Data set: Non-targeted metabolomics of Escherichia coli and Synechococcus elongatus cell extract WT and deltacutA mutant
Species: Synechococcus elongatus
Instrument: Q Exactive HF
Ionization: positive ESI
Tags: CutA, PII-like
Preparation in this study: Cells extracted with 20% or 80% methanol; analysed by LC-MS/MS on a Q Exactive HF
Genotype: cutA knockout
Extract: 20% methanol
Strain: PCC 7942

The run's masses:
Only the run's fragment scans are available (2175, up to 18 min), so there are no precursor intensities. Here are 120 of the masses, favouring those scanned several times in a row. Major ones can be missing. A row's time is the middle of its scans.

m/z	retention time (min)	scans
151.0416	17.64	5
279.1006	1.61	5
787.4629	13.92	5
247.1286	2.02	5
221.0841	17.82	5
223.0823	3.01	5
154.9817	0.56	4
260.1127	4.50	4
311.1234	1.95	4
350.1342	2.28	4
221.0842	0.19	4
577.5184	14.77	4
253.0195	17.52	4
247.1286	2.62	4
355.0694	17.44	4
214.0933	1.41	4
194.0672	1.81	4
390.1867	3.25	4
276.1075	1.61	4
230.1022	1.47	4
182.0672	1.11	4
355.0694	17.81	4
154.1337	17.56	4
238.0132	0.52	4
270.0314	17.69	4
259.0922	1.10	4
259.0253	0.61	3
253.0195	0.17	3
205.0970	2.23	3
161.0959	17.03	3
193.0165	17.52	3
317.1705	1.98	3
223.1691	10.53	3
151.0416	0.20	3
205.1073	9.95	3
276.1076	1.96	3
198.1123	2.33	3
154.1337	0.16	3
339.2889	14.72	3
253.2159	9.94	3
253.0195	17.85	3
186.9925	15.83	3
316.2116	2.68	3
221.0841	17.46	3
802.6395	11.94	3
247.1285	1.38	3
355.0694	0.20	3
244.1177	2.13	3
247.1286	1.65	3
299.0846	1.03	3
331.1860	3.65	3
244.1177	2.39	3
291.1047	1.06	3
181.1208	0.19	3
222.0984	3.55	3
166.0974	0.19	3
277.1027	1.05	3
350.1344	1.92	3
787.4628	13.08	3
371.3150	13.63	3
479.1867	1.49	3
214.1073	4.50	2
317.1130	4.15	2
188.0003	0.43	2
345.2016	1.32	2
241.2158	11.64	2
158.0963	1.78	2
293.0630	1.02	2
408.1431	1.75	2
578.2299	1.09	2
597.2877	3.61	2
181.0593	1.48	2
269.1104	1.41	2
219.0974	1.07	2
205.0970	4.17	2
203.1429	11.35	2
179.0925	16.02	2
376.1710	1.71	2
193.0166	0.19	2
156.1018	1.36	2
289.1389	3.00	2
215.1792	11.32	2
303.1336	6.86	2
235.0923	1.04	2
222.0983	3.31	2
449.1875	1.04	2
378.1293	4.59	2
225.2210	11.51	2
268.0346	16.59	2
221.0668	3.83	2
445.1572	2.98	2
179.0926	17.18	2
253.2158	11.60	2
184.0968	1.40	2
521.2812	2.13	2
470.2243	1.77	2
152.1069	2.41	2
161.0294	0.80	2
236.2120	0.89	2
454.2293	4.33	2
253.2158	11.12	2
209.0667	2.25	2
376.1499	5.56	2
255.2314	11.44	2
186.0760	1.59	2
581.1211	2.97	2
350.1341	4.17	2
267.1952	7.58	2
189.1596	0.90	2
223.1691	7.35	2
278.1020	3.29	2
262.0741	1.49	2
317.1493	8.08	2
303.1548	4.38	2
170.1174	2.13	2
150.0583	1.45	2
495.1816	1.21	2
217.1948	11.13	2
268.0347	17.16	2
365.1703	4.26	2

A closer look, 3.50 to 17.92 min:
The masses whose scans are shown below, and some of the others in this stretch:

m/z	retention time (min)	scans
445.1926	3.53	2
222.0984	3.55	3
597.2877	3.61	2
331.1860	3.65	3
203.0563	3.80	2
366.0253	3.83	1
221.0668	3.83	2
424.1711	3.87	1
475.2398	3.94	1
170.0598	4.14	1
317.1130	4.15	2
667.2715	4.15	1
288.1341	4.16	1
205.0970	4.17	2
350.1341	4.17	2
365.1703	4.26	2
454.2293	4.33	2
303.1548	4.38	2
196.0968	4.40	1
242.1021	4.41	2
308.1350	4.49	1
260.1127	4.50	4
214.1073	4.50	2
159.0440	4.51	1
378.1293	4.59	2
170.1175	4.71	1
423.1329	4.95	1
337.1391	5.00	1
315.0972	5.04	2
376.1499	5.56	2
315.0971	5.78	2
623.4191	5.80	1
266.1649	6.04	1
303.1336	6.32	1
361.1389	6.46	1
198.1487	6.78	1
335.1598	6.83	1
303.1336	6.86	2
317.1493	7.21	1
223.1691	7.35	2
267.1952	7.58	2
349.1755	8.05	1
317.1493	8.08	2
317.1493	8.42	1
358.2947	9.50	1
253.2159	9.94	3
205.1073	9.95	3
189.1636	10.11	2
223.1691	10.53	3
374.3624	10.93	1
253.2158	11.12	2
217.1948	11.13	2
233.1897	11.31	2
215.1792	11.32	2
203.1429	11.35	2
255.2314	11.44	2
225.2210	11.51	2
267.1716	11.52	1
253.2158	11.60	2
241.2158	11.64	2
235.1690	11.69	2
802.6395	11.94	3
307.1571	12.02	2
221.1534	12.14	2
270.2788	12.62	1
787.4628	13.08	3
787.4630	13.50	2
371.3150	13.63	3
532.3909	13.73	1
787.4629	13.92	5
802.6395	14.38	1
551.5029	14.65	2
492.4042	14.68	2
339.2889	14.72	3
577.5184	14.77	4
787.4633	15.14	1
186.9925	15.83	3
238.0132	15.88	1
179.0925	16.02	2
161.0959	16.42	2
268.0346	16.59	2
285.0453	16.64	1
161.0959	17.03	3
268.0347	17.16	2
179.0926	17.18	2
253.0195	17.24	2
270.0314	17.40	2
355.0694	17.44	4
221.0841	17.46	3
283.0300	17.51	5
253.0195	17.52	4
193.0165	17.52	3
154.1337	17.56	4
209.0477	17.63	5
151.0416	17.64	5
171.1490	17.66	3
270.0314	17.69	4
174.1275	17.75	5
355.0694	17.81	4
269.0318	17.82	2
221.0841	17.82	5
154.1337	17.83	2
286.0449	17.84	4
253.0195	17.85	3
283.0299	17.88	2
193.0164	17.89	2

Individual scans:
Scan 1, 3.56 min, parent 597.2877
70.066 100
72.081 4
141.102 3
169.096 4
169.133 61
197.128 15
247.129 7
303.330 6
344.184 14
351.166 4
C26H41N6O10+; most likely C26H40N6O10 as [M+H]+. No structure assigned. Confidence 0.94.

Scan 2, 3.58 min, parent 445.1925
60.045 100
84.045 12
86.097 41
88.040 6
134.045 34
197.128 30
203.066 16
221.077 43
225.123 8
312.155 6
C18H29N4O9+; most likely C18H28N4O9 as [M+H]+. No structure assigned. Confidence 0.99.
Structure candidates for C18H28N4O9 [M+H]+, most likely first:
  CC(C)CC(NC(=O)C1CCC(=O)N1)C(=O)NC(CO)C(=O)NC(CC(=O)O)C(=O)O (in silico) (17%)
  CCC(C)C(NC(=O)C1CCC(=O)N1)C(=O)NC(CO)C(=O)NC(CC(=O)O)C(=O)O (in silico) (3%)
  other (80%)

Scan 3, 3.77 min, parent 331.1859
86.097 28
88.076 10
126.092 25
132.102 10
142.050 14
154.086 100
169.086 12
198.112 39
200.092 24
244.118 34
C15H27N2O6+; most likely C15H26N2O6 as [M+H]+. No structure assigned. Confidence 0.98.

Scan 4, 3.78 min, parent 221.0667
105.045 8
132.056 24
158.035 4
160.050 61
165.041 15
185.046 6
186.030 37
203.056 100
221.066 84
Level 2: 6-propionylpteridine-2,4(1H,3H)-dione | C9H8N4O3 | [M+H]+ | C(=O)(CC)c1cnc2[nH]c(=O)[nH]c(=O)c2n1

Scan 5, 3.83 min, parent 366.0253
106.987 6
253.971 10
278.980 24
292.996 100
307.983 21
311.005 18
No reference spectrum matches. Formula candidates: C16H8ClF3N3O2+ 0.35.

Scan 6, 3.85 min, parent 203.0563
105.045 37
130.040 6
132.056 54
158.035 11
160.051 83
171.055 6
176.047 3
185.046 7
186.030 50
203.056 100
Comes out with scan 4, and together they fit one molecule, C9H8N4O3, as [M+H]+ there and [M+H-H2O]+ here. That would make the ion C9H7N4O2+.

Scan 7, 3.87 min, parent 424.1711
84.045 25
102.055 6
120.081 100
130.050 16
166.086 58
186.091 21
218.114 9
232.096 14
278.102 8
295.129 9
C19H26N3O8+; most likely C19H25N3O8 as [M+H]+. No structure assigned. Confidence 1.00.
Structure candidates for C19H25N3O8 [M+H]+, most likely first:
  NC(CCC(=O)NC(CCC(=O)NC(Cc1ccccc1)C(=O)O)C(=O)O)C(=O)O (in silico) (17%)
  NC(CCC(=O)NC(CCC(=O)O)C(=O)NC(Cc1ccccc1)C(=O)O)C(=O)O (in silico) (3%)
  other (80%)

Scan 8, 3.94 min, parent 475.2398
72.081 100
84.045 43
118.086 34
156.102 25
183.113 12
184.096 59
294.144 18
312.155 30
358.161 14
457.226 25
C20H35N4O9+; most likely C20H34N4O9 as [M+H]+. No structure assigned. Confidence 0.99.
Structure candidates for C20H34N4O9 [M+H]+, most likely first:
  CC(C)C(NC(=O)CCC(N)C(=O)NC(CCC(=O)NC(C(=O)O)C(C)C)C(=O)O)C(=O)O (in silico) (15%)
  other (85%)

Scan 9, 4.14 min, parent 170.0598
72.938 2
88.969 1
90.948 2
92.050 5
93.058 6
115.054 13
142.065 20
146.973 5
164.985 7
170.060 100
Ion formula C11H8NO+; adduct and structure open. Confidence 1.00.

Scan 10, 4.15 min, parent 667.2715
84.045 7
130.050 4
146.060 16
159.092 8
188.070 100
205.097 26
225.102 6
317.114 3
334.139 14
Ion formula C32H39N6O10+; adduct and structure open. Confidence 1.00.

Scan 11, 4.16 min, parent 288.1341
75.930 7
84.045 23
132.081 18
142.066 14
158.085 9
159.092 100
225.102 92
Tentative composition C15H18N3O3+. Confidence 0.82. Class: Carboxylic acids and derivatives.

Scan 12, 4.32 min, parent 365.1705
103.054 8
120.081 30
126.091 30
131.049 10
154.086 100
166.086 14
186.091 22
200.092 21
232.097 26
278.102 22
C18H25N2O6+; most likely C18H24N2O6 as [M+H]+. No structure assigned. Confidence 0.99.
Structure candidates for C18H24N2O6 [M+H]+, most likely first:
  CC(C)C(=O)NC(CCC(=O)NC(Cc1ccccc1)C(=O)O)C(=O)O (in silico) (16%)
  CCCC(=O)NC(CCC(=O)NC(Cc1ccccc1)C(=O)O)C(=O)O (in silico) (6%)
  other (78%)

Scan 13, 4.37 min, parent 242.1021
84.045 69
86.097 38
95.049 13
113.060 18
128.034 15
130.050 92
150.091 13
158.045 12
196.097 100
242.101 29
Ion formula C11H16NO5+; adduct and structure open. Confidence 1.00. Class: Carboxylic acids and derivatives.

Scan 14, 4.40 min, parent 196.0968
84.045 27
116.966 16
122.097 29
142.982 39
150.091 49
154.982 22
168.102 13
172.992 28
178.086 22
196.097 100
Ion formula C10H14NO3+; adduct and structure open. Confidence 1.00.

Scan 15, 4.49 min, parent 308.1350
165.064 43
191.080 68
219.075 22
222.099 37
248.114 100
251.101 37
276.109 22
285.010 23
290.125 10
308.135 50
Level 4: C13H17N5O4 | [M+H]+.

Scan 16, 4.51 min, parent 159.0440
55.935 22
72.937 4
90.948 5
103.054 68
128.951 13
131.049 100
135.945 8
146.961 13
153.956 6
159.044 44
Ion formula C10H7O2+; adduct and structure open. Confidence 1.00.
Structure candidates for C10H6O2 [M+H]+, most likely first:
  1,2-Naphthoquinone, O=C1C=Cc2ccccc2C1=O (21%)
  1,4-Naphthoquinone, O=C1C=CC(=O)c2ccccc21 (7%)
  3-methylideneindene-1,2-dione, C=C1C(=O)C(=O)c2ccccc21 (5%)
  other (67%)

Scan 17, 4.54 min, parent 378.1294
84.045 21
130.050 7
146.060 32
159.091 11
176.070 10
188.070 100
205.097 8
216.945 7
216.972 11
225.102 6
C17H20N3O7+; most likely C17H19N3O7 as [M+H]+. No structure assigned. Confidence 0.97.

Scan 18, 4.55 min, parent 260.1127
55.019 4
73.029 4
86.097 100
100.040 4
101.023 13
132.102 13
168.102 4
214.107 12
C11H18NO6+; most likely C11H17NO6 as [M+H]+. No structure assigned. Confidence 0.99. Class: Carboxylic acids and derivatives.

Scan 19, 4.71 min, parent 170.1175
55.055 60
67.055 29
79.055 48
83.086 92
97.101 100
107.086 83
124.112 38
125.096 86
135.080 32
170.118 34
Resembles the [M+H-H2O]+ spectrum of Azelaic acid (O=C(O)CCCCCCCC(=O)O, m/z 171.1016); the precursor differs by +HN -O. That gives C9H16NO2+. The formula is firmer than the structure.

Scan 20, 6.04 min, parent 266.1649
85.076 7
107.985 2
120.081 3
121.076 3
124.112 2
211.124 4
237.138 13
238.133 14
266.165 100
Ion formula C17H20N3+; adduct and structure open. Confidence 0.99.

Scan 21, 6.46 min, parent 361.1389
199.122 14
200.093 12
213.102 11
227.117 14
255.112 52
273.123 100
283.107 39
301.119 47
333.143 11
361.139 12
C18H21N2O6+; most likely C18H20N2O6 as [M+H]+. No structure assigned. Confidence 0.95.
Structure candidates for C18H20N2O6 [M+H]+, most likely first:
  CC1=C(CCC(=O)O)C(=Cc2[nH]c(C=O)c(C)c2CCC(=O)O)NC1=O (in silico) (9%)
  Cc1c(-c2[nH]c(C=O)c(CCC(=O)O)c2C)[nH]c(C=O)c1CCC(=O)O (in silico) (3%)
  Cc1c(C=O)[nH]c(-c2[nH]c(C=O)c(C)c2CCC(=O)O)c1CCC(=O)O (in silico) (3%)
  other (85%)

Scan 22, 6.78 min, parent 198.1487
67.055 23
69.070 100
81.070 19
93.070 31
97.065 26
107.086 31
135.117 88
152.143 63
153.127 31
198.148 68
Tentative composition C11H20NO2+. Confidence 0.72.

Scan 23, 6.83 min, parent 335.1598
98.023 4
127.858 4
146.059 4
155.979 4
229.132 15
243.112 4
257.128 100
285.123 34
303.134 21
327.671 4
C17H23N2O5+; most likely C17H22N2O5 as [M+H]+. No structure assigned. Confidence 0.91.

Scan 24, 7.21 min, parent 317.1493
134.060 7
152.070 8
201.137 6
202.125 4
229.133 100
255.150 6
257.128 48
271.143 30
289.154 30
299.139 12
C17H21N2O4+; most likely C17H20N2O4 as [M+H]+. No structure assigned. Confidence 0.86.
Structure candidates for C17H20N2O4 [M+H]+, most likely first:
  CCC1=C(C)C(=O)NC1=Cc1[nH]c(C=O)c(CCC(=O)O)c1C (in silico) (11%)
  CCC1=C(C)C(=Cc2[nH]c(C=O)c(CCC(=O)O)c2C)NC1=O (in silico) (5%)
  other (84%)

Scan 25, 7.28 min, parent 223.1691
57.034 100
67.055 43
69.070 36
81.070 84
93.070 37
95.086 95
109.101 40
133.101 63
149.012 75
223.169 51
Ion formula C14H23O2+; adduct and structure open. Confidence 0.99.

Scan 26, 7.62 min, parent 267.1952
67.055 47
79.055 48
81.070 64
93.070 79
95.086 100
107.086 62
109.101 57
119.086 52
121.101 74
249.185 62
Ion formula C16H27O3+; adduct and structure open. Confidence 0.99.

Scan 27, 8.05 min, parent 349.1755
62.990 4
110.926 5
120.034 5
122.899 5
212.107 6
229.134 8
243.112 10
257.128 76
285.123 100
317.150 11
C18H25N2O5+; most likely C18H24N2O5 as [M+H]+. No structure assigned. Confidence 0.91.

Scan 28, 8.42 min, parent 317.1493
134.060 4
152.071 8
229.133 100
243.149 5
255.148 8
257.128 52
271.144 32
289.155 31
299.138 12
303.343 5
C17H21N2O4+; most likely C17H20N2O4 as [M+H]+. No structure assigned. Confidence 0.86.
Structure candidates for C17H20N2O4 [M+H]+, most likely first:
  CCC1=C(C)C(=O)NC1=Cc1[nH]c(C=O)c(CCC(=O)O)c1C (in silico) (11%)
  CCC1=C(C)C(=Cc2[nH]c(C=O)c(CCC(=O)O)c2C)NC1=O (in silico) (5%)
  other (84%)

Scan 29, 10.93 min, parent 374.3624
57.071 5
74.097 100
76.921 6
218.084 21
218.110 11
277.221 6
Tentative composition C22H48NO3+. Confidence 0.83.
Structure candidates, most likely first:
  9-hydroxydocosanoic acid, CCCCCCCCCCCCCC(O)CCCCCCCC(=O)O as [M+NH4]+ (11%)
  Methyl 21-hydroxyheneicosanoate, COC(=O)CCCCCCCCCCCCCCCCCCCCO as [M+NH4]+ (5%)
  18-methylnonadecyl 2-hydroxyacetate, CC(C)CCCCCCCCCCCCCCCCCOC(=O)CO as [M+NH4]+ (3%)
  18-(butylamino)octadecane-1,1,18-triol, CCCCNC(O)CCCCCCCCCCCCCCCCC(O)O as [M+H]+ (3%)
  other (78%)

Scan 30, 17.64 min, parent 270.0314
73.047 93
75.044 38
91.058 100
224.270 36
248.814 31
Likely siloxane background ion. A better scan would help confirm this. Confidence 0.93.

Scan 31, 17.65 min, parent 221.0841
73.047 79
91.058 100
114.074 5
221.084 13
Likely metal adduct ion. Confidence 0.97.

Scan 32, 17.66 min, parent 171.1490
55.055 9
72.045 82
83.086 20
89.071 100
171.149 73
C9H19N2O+; most likely C9H18N2O as [M+H]+. No structure assigned. Confidence 0.90.
Structure candidates for C9H18N2O [M+H]+, most likely first:
  3-Cyclohexyl-1,1-dimethylurea, CN(C)C(=O)NC1CCCCC1 (28%)
  other (72%)

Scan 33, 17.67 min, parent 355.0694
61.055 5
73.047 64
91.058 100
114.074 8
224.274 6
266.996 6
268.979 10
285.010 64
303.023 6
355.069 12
Likely siloxane background ion. Confidence 0.95.

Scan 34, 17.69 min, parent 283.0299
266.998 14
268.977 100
Likely inorganic or metal-containing ion. Confidence 0.80.

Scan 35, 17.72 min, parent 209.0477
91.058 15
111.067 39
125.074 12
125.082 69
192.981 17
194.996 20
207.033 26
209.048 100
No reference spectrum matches. No confident formula. Low-mass fragments fit 111.067 C4H7N4+.

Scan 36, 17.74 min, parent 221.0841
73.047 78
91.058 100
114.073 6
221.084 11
Likely metal adduct ion. Confidence 0.97.

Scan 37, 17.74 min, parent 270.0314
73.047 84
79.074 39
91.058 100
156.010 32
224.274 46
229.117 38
Likely siloxane background ion. A better scan would help confirm this. Confidence 0.93.

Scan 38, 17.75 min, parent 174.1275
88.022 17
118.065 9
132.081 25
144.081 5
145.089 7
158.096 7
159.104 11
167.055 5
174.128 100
[M+H]+ of C12H15N, probably 2,2,4-Trimethyl-1,2-dihydroquinoline, CC1=CC(C)(C)Nc2ccccc21. Confidence 0.83.
Structure candidates for C12H15N [M+H]+, most likely first:
  2,2,4-Trimethyl-1,2-dihydroquinoline, CC1=CC(C)(C)Nc2ccccc21 (83%)
  other (17%)

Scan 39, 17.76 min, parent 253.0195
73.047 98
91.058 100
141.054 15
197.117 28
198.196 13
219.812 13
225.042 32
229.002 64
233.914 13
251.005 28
Reads as iron adduct ion (FeC7H17O4S+). Confidence 0.92.

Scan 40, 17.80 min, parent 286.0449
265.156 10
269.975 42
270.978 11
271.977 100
Likely inorganic or metal-containing ion. A better scan would help confirm this. Confidence 0.78.

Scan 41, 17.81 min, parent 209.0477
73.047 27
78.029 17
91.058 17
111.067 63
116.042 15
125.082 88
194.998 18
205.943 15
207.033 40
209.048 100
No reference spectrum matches. No confident formula. Low-mass fragments fit 111.067 C4H7N4+.

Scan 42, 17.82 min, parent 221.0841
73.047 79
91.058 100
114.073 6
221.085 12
Likely metal adduct ion. Confidence 0.97.

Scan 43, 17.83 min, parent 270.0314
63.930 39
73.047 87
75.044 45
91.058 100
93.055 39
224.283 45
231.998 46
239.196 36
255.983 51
Reads as aluminium adduct ion (AlC7H14NO6Cl+). A better scan would help confirm this. Confidence 0.86.

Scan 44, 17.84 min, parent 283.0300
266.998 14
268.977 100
Likely inorganic or metal-containing ion. Confidence 0.80.

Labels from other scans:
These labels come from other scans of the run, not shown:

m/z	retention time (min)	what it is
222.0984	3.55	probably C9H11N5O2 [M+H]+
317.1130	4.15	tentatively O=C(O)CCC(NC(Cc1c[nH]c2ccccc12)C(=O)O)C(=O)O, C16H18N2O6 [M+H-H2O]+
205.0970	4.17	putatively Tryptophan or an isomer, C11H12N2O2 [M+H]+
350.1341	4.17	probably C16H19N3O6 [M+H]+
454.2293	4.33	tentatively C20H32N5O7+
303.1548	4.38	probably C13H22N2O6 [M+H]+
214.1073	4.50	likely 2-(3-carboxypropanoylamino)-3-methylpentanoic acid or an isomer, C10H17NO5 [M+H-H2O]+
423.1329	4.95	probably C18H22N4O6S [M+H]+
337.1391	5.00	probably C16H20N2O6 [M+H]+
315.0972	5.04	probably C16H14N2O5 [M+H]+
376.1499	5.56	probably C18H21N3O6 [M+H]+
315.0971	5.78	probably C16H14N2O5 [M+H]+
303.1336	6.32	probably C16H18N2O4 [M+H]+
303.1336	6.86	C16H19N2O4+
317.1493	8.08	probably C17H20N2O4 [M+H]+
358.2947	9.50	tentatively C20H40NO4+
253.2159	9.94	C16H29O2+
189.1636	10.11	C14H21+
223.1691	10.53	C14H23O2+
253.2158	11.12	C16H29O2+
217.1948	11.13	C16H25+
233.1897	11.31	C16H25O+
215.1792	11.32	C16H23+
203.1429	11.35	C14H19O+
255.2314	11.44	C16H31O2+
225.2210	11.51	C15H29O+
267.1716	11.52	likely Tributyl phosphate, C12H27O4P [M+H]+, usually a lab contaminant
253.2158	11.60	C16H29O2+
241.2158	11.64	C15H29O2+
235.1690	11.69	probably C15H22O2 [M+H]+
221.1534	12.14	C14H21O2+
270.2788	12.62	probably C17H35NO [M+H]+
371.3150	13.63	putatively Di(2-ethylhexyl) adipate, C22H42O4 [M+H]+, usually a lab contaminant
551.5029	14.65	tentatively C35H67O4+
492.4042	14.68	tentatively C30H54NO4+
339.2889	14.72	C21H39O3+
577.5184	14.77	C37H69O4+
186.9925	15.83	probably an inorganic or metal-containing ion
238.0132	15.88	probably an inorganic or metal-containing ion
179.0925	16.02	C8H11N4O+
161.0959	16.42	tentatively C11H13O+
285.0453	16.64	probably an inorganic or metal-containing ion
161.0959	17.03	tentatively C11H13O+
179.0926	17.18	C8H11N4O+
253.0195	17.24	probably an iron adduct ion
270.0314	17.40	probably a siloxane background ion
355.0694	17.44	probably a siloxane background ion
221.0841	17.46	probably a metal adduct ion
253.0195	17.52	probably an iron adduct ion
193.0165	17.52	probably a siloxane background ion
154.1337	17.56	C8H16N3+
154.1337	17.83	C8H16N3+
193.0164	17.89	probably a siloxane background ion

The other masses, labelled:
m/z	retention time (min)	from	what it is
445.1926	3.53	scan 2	probably C18H28N4O9 [M+H]+
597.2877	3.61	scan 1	probably C26H40N6O10 [M+H]+
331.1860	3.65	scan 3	probably C15H26N2O6 [M+H]+
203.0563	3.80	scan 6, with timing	probably [M+H-H2O]+ of the molecule that gives 221.0668 (putatively 6-propionylpteridine-2,4(1H,3H)-dione)
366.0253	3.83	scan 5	unknown
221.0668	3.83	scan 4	putatively 6-propionylpteridine-2,4(1H,3H)-dione, C9H8N4O3 [M+H]+
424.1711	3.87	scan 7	probably C19H25N3O8 [M+H]+
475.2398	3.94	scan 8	probably C20H34N4O9 [M+H]+
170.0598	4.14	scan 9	C11H8NO+
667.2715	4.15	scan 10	C32H39N6O10+
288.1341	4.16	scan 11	tentatively C15H18N3O3+
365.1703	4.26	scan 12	probably C18H24N2O6 [M+H]+
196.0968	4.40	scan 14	C10H14NO3+
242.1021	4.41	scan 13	C11H16NO5+
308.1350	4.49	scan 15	probably C13H17N5O4 [M+H]+
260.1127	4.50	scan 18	probably C11H17NO6 [M+H]+
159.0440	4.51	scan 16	C10H7O2+
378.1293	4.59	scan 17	probably C17H19N3O7 [M+H]+
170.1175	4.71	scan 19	C9H16NO2+
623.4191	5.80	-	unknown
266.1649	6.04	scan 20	C17H20N3+
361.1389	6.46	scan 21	probably C18H20N2O6 [M+H]+
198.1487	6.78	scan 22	tentatively C11H20NO2+
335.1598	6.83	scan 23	probably C17H22N2O5 [M+H]+
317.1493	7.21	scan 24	probably C17H20N2O4 [M+H]+
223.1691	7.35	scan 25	C14H23O2+
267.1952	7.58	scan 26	C16H27O3+
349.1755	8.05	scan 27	probably C18H24N2O5 [M+H]+
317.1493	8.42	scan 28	probably C17H20N2O4 [M+H]+
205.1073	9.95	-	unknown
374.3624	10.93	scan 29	tentatively C22H48NO3+
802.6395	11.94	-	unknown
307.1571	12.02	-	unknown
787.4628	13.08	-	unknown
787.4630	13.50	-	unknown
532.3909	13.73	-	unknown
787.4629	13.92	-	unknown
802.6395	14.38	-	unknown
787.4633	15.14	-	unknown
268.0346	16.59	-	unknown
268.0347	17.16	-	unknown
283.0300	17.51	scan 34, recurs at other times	probably an inorganic or metal-containing ion (perhaps background, or a peak's tail)
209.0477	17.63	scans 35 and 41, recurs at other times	unknown (perhaps background, or a peak's tail)
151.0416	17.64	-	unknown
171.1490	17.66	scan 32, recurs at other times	probably C9H18N2O [M+H]+ (perhaps background, or a peak's tail)
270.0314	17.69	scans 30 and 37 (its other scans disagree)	probably a siloxane background ion
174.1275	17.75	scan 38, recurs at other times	likely 2,2,4-Trimethyl-1,2-dihydroquinoline, C12H15N [M+H]+, usually a lab contaminant (perhaps background, or a peak's tail)
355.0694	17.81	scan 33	probably a siloxane background ion
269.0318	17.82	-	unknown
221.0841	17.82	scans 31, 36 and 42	probably a metal adduct ion
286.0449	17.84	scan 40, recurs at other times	probably an inorganic or metal-containing ion (perhaps background, or a peak's tail)
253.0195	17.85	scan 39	probably an iron adduct ion
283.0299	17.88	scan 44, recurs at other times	probably an inorganic or metal-containing ion (perhaps background, or a peak's tail)

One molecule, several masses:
- At 3.83 min, 2 masses probably come from one molecule, putatively 6-propionylpteridine-2,4(1H,3H)-dione (C9H8N4O3): 221.0668 [M+H]+ and 203.0563 [M+H-H2O]+.